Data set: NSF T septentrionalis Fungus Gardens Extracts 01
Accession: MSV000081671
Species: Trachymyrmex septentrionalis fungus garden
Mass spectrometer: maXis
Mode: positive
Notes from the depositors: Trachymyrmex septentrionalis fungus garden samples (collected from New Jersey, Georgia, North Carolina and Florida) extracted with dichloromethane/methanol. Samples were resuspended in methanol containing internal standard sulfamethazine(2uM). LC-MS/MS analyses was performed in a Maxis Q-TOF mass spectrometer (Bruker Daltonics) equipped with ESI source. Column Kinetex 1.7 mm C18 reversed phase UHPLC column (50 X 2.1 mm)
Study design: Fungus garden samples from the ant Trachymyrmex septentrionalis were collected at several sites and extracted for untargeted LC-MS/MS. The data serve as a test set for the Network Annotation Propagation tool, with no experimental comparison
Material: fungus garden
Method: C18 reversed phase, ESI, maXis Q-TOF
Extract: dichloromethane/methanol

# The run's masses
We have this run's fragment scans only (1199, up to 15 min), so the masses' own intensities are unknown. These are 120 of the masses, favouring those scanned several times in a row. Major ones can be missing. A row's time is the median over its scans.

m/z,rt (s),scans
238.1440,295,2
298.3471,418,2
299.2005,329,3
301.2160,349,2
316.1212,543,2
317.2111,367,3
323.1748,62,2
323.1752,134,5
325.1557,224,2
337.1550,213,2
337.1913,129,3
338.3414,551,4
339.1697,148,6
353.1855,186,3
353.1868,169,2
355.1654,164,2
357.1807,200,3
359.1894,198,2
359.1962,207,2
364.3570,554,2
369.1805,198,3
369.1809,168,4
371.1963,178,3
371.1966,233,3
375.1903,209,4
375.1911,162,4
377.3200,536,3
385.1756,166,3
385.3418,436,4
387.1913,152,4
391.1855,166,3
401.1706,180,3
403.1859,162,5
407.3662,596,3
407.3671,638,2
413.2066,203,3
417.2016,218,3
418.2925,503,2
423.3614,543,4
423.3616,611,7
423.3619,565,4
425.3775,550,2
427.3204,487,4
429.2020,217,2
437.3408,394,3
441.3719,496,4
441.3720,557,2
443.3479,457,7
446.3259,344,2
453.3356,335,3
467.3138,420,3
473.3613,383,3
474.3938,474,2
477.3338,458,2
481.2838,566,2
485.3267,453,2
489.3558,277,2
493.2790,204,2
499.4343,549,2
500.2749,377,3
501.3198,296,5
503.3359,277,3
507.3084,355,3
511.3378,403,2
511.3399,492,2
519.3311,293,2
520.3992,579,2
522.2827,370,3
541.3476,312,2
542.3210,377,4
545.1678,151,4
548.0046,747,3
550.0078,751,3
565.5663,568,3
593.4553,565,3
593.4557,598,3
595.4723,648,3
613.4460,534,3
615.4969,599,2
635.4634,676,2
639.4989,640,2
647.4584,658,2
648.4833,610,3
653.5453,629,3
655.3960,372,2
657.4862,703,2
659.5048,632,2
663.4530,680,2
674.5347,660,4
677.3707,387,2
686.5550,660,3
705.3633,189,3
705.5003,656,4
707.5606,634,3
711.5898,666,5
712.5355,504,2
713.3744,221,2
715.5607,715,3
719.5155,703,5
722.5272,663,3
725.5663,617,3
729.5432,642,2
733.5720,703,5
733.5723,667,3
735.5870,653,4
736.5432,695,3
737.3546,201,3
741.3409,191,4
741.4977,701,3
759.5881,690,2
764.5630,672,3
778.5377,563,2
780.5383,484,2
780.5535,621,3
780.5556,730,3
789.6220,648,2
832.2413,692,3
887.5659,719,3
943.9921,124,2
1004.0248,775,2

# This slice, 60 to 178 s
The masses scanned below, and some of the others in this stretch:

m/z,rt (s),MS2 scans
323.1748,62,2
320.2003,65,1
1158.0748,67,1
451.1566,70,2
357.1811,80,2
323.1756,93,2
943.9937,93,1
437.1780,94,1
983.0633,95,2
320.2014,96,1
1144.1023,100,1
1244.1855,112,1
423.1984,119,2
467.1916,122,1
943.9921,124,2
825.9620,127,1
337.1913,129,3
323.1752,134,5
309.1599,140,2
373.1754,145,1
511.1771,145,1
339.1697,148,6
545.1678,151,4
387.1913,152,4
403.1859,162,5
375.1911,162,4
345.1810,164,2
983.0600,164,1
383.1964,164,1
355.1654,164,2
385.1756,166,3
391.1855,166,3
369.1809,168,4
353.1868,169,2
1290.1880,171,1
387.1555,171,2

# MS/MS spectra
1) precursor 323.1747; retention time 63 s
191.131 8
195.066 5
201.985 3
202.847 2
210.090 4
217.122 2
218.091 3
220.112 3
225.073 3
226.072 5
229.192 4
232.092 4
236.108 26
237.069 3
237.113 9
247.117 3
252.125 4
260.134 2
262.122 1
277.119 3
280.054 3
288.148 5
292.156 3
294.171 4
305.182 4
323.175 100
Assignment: Ion formula probably C20H23N2O2+.

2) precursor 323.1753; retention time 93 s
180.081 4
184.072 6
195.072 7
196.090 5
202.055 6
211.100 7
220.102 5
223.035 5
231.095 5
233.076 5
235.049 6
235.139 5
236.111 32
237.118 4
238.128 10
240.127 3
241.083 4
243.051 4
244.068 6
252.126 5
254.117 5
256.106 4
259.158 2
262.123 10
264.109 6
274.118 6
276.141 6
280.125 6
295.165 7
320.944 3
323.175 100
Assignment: Ion formula probably C20H23N2O2+.

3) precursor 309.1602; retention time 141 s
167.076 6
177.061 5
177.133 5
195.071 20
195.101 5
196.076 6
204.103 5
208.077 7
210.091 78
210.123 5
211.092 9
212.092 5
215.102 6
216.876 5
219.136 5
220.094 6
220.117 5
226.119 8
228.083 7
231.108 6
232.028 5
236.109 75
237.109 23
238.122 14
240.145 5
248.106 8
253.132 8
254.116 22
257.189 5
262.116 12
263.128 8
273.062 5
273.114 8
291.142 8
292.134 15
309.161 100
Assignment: Ion formula probably C19H21N2O2+.

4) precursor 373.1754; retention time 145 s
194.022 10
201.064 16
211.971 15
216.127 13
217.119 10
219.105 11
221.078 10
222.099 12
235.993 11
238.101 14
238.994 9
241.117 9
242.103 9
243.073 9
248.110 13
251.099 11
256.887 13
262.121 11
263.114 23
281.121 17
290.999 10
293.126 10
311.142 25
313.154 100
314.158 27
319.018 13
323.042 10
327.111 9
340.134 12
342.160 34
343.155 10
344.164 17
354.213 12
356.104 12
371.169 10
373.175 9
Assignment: Ion formula probably C20H25N2O5+.

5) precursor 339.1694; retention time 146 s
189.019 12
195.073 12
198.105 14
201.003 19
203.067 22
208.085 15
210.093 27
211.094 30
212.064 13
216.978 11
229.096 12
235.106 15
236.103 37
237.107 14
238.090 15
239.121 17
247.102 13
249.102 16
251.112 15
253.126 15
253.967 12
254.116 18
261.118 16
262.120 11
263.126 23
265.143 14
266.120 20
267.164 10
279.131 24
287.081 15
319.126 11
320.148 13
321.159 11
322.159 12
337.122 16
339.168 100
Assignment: Ion formula probably C20H23N2O3+. Some main peaks are unassigned, so the spectrum may be mixed.

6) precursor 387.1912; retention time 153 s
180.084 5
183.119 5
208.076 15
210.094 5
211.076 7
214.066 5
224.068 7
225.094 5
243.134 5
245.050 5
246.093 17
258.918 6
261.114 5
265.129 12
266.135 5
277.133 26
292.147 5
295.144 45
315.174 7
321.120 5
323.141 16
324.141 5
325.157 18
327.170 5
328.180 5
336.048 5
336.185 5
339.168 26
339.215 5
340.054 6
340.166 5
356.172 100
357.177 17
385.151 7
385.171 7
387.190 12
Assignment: Likely formula C21H26N2O5 ([M+H]+, ion C21H27N2O5+). (p = 0.78). Likely class: Gelsemium alkaloids.
Fragment ions: 208.076: C14H10NO+; 211.076: C14H11O2+; 243.134: C11H19N2O4+; 277.133: C18H17N2O+; 295.144: C18H19N2O2+; 327.170: C19H23N2O3+; 356.172: C20H24N2O4+•; 387.190: C21H27N2O5+ (precursor)

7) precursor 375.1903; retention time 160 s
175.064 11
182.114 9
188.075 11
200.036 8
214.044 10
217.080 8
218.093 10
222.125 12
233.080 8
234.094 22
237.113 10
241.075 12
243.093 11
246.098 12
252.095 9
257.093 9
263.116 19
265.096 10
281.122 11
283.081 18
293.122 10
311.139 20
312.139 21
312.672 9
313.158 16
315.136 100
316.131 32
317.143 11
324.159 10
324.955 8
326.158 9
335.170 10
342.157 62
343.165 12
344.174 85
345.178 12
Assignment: Likely formula C20H26N2O5 ([M+H]+, ion C20H27N2O5+). A better scan would help confirm this. (p = 0.77).
Structure candidates for C20H26N2O5 [M+H]+, most likely first: CCC1NC2CC3(C(=O)N(OC)c4cc(OC)ccc43)C3OCC2C1C3O 15%; not listed 85%
Fragment ions: 175.064: C10H9NO2+•; 218.093: C13H14O3+•; 222.125: C13H18O3+•; 233.080: C13H13O4+; 237.113: C13H17O4+; 243.093: C17H11N2+; 246.098: C13H14N2O3+•; 257.093: C14H13N2O3+; 263.116: C14H17NO4+•; 311.139: C18H19N2O3+; 316.131: C18H20O5+•; 342.157: C19H22N2O4+•; 343.165: C19H23N2O4+; 344.174: C19H24N2O4+•

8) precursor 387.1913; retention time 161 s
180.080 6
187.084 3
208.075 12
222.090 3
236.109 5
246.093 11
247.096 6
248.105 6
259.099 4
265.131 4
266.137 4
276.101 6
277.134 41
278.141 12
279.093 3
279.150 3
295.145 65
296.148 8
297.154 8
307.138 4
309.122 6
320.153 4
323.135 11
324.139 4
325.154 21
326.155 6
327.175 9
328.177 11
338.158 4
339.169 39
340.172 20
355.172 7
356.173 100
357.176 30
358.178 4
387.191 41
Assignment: Likely formula C21H26N2O5 ([M+H]+, ion C21H27N2O5+). (p = 0.96). Likely class: Gelsemium alkaloids.
Fragment ions: 208.075: C14H10NO+; 276.101: C18H14NO2+; 277.134: C18H17N2O+; 295.145: C18H19N2O2+; 309.122: C18H17N2O3+; 325.154: C19H21N2O3+; 328.177: C19H24N2O3+•; 339.169: C20H23N2O3+; 356.173: C20H24N2O4+•; 387.191: C21H27N2O5+ (precursor)

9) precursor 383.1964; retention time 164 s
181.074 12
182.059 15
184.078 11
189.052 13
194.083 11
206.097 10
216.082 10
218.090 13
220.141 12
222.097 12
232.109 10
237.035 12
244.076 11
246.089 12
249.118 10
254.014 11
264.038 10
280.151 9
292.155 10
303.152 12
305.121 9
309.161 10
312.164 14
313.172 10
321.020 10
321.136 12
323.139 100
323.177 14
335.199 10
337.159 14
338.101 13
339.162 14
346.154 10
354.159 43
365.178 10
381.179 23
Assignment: Likely formula C22H26N2O4 ([M+H]+, ion C22H27N2O4+). (p = 0.78).
Fragment ions: 182.059: C12H8NO+; 194.083: C13H10N2+•; 206.097: C15H12N+; 232.109: C14H16O3+•; 246.089: C14H14O4+•; 292.155: C16H22NO4+; 309.161: C19H21N2O2+; 321.136: C20H19NO3+•; 323.139: C19H19N2O3+; 323.177: C20H23N2O2+; 354.159: C20H22N2O4+•

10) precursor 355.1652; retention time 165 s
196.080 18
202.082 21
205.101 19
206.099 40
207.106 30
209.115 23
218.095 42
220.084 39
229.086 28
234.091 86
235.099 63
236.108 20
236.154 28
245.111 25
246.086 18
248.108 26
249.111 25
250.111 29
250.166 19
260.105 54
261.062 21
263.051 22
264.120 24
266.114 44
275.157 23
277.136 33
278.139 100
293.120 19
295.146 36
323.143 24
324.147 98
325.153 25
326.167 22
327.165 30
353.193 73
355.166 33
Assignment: Ion formula probably C20H23N2O4+.

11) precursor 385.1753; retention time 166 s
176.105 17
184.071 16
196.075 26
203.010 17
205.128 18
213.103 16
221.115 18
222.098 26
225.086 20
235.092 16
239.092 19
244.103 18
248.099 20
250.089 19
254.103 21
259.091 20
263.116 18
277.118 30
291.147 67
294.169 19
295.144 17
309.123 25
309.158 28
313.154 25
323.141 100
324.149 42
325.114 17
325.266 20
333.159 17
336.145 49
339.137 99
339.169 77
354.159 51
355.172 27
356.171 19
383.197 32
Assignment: Ion formula probably C21H25N2O5+.

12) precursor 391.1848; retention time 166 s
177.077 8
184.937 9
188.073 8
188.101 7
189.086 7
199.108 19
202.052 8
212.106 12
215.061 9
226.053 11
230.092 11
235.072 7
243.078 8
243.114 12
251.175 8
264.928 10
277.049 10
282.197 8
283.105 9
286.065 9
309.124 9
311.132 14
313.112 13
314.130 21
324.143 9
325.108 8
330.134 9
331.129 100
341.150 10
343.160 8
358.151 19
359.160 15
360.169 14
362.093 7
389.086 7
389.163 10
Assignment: Likely formula C20H26N2O6 ([M+H]+, ion C20H27N2O6+). A better scan would help confirm this. (p = 0.72).
Fragment ions: 189.086: C7H13N2O4+; 199.108: C9H15N2O3+; 212.106: C14H14NO+; 235.072: C11H11N2O4+; 243.114: C14H15N2O2+; 251.175: C14H23N2O2+; 309.124: C18H17N2O3+; 324.143: C16H22NO6+; 330.134: C18H20NO5+; 331.129: C17H19N2O5+; 341.150: C19H21N2O4+; 358.151: C19H22N2O5+•; 359.160: C19H23N2O5+; 360.169: C19H24N2O5+•

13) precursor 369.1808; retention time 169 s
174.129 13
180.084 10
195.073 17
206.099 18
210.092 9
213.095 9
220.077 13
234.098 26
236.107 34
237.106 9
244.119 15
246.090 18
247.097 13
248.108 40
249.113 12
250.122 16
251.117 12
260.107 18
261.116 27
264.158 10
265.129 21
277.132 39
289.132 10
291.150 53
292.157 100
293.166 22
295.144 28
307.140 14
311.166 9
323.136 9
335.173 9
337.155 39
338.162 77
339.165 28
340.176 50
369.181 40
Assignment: Likely formula C21H24N2O4 ([M+H]+, ion C21H25N2O4+). (p = 0.72).
Structure candidates for C21H24N2O4 [M+H]+, most likely first: Baloxine, COC(=O)C1=C2Nc3ccccc3C23CCN2CC(=O)CC(C(C)O)(C1)C23 9%; CON1C(=O)C2(CC3C4COC2CC4C(C(C)=O)=CN3C)c2ccccc21 3%; not listed 88%
Fragment ions: 210.092: C14H12NO+; 236.107: C16H14NO+; 246.090: C14H14O4+•; 247.097: C14H15O4+; 250.122: C17H16NO+; 251.117: C16H15N2O+; 260.107: C18H14NO+; 261.116: C18H15NO+•; 264.158: C15H22NO3+; 277.132: C18H17N2O+; 289.132: C19H17N2O+; 291.150: C19H19N2O+; 292.157: C19H20N2O+•; 295.144: C18H19N2O2+; 337.155: C20H21N2O3+; 338.162: C20H22N2O3+•; 369.181: C21H25N2O4+ (precursor)

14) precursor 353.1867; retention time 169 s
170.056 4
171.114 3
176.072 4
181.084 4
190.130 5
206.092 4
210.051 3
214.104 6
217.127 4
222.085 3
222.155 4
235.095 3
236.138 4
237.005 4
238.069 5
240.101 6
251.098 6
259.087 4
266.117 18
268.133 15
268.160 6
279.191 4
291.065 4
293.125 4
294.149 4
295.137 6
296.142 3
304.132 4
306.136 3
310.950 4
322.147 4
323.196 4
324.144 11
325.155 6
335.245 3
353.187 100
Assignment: Ion formula probably C21H25N2O3+. A better scan would help confirm this.

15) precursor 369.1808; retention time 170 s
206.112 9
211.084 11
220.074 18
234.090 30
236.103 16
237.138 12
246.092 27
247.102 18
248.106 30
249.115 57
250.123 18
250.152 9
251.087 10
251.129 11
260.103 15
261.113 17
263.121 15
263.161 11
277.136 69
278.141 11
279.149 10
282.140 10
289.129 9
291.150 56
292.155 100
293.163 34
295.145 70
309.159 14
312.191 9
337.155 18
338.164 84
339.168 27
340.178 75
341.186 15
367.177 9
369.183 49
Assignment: Likely formula C21H24N2O4 ([M+H]+, ion C21H25N2O4+). (p = 0.92).
Fragment ions: 211.084: C10H13NO4+•; 237.138: C16H17N2+; 248.106: C17H14NO+; 249.115: C17H15NO+•; 250.123: C17H16NO+; 251.129: C17H17NO+•; 260.103: C15H16O4+•; 261.113: C18H15NO+•; 279.149: C18H19N2O+; 291.150: C19H19N2O+; 292.155: C16H22NO4+; 309.159: C19H21N2O2+; 337.155: C20H21N2O3+; 340.178: C20H24N2O3+•; 341.186: C20H25N2O3+

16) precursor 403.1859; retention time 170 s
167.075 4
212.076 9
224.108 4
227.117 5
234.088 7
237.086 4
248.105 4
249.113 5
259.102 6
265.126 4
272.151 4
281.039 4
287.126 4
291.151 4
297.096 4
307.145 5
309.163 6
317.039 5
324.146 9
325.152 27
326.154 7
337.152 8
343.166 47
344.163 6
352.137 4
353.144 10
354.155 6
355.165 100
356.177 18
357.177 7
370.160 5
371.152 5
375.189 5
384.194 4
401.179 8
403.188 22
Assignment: Ion formula probably C21H27N2O6+. (p = 0.81).
Fragment ions: 237.086: C11H13N2O4+; 249.113: C14H17O4+; 307.145: C19H19N2O2+; 325.152: C16H23NO6+•; 343.166: C19H23N2O4+; 355.165: C20H23N2O4+; 403.188: C21H27N2O6+ (precursor)

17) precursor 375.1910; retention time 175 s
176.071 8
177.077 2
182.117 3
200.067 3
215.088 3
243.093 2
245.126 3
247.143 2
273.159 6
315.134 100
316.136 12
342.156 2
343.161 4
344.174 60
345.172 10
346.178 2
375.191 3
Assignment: Tentatively CCC1NC2CC3(C(=O)N(OC)c4cc(OC)ccc43)C3OCC2C1C3O or a related isomer (C20H26N2O5, [M+H]+). (p = 0.59). Likely class: Gelsemium alkaloids.
Structure candidates for C20H26N2O5 [M+H]+, most likely first: CCC1NC2CC3(C(=O)N(OC)c4cc(OC)ccc43)C3OCC2C1C3O 24%; not listed 76%
Fragment ions: 176.071: C10H10NO2+; 273.159: C16H21N2O2+; 315.134: C17H19N2O4+; 344.174: C19H24N2O4+•; 375.191: C20H27N2O5+ (precursor)

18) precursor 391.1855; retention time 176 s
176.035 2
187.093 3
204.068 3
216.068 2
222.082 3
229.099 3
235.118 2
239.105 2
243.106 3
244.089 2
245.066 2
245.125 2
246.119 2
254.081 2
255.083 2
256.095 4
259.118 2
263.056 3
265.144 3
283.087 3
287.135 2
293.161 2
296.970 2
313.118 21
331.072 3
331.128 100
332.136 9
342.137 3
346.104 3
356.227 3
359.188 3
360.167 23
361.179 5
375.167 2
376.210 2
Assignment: Likely formula C20H26N2O6 ([M+H]+, ion C20H27N2O6+). (p = 0.83).
Fragment ions: 313.118: C17H17N2O4+; 331.128: C17H19N2O5+; 360.167: C19H24N2O5+•

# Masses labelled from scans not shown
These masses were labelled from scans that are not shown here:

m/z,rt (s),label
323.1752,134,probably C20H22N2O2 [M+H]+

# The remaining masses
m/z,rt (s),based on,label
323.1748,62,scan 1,tentatively C20H23N2O2+
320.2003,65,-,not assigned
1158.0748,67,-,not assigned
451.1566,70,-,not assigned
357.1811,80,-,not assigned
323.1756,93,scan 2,tentatively C20H23N2O2+
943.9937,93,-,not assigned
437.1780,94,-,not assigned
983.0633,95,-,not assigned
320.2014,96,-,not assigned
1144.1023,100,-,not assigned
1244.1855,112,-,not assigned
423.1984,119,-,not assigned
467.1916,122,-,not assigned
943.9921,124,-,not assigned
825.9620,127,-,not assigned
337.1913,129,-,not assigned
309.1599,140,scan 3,tentatively C19H21N2O2+
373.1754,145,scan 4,tentatively C20H25N2O5+
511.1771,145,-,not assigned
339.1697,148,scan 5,tentatively C20H23N2O3+ (the spectrum may be mixed)
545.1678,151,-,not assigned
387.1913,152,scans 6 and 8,probably C21H26N2O5 [M+H]+
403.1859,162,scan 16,tentatively C21H27N2O6+
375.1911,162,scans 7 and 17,"tentatively CCC1NC2CC3(C(=O)N(OC)c4cc(OC)ccc43)C3OCC2C1C3O or an isomer, C20H26N2O5 [M+H]+"
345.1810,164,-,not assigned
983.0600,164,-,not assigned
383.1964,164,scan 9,probably C22H26N2O4 [M+H]+
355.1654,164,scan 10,tentatively C20H23N2O4+
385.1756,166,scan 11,tentatively C21H25N2O5+
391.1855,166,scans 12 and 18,probably C20H26N2O6 [M+H]+
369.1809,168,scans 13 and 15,probably C21H24N2O4 [M+H]+
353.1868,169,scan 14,tentatively C21H25N2O3+
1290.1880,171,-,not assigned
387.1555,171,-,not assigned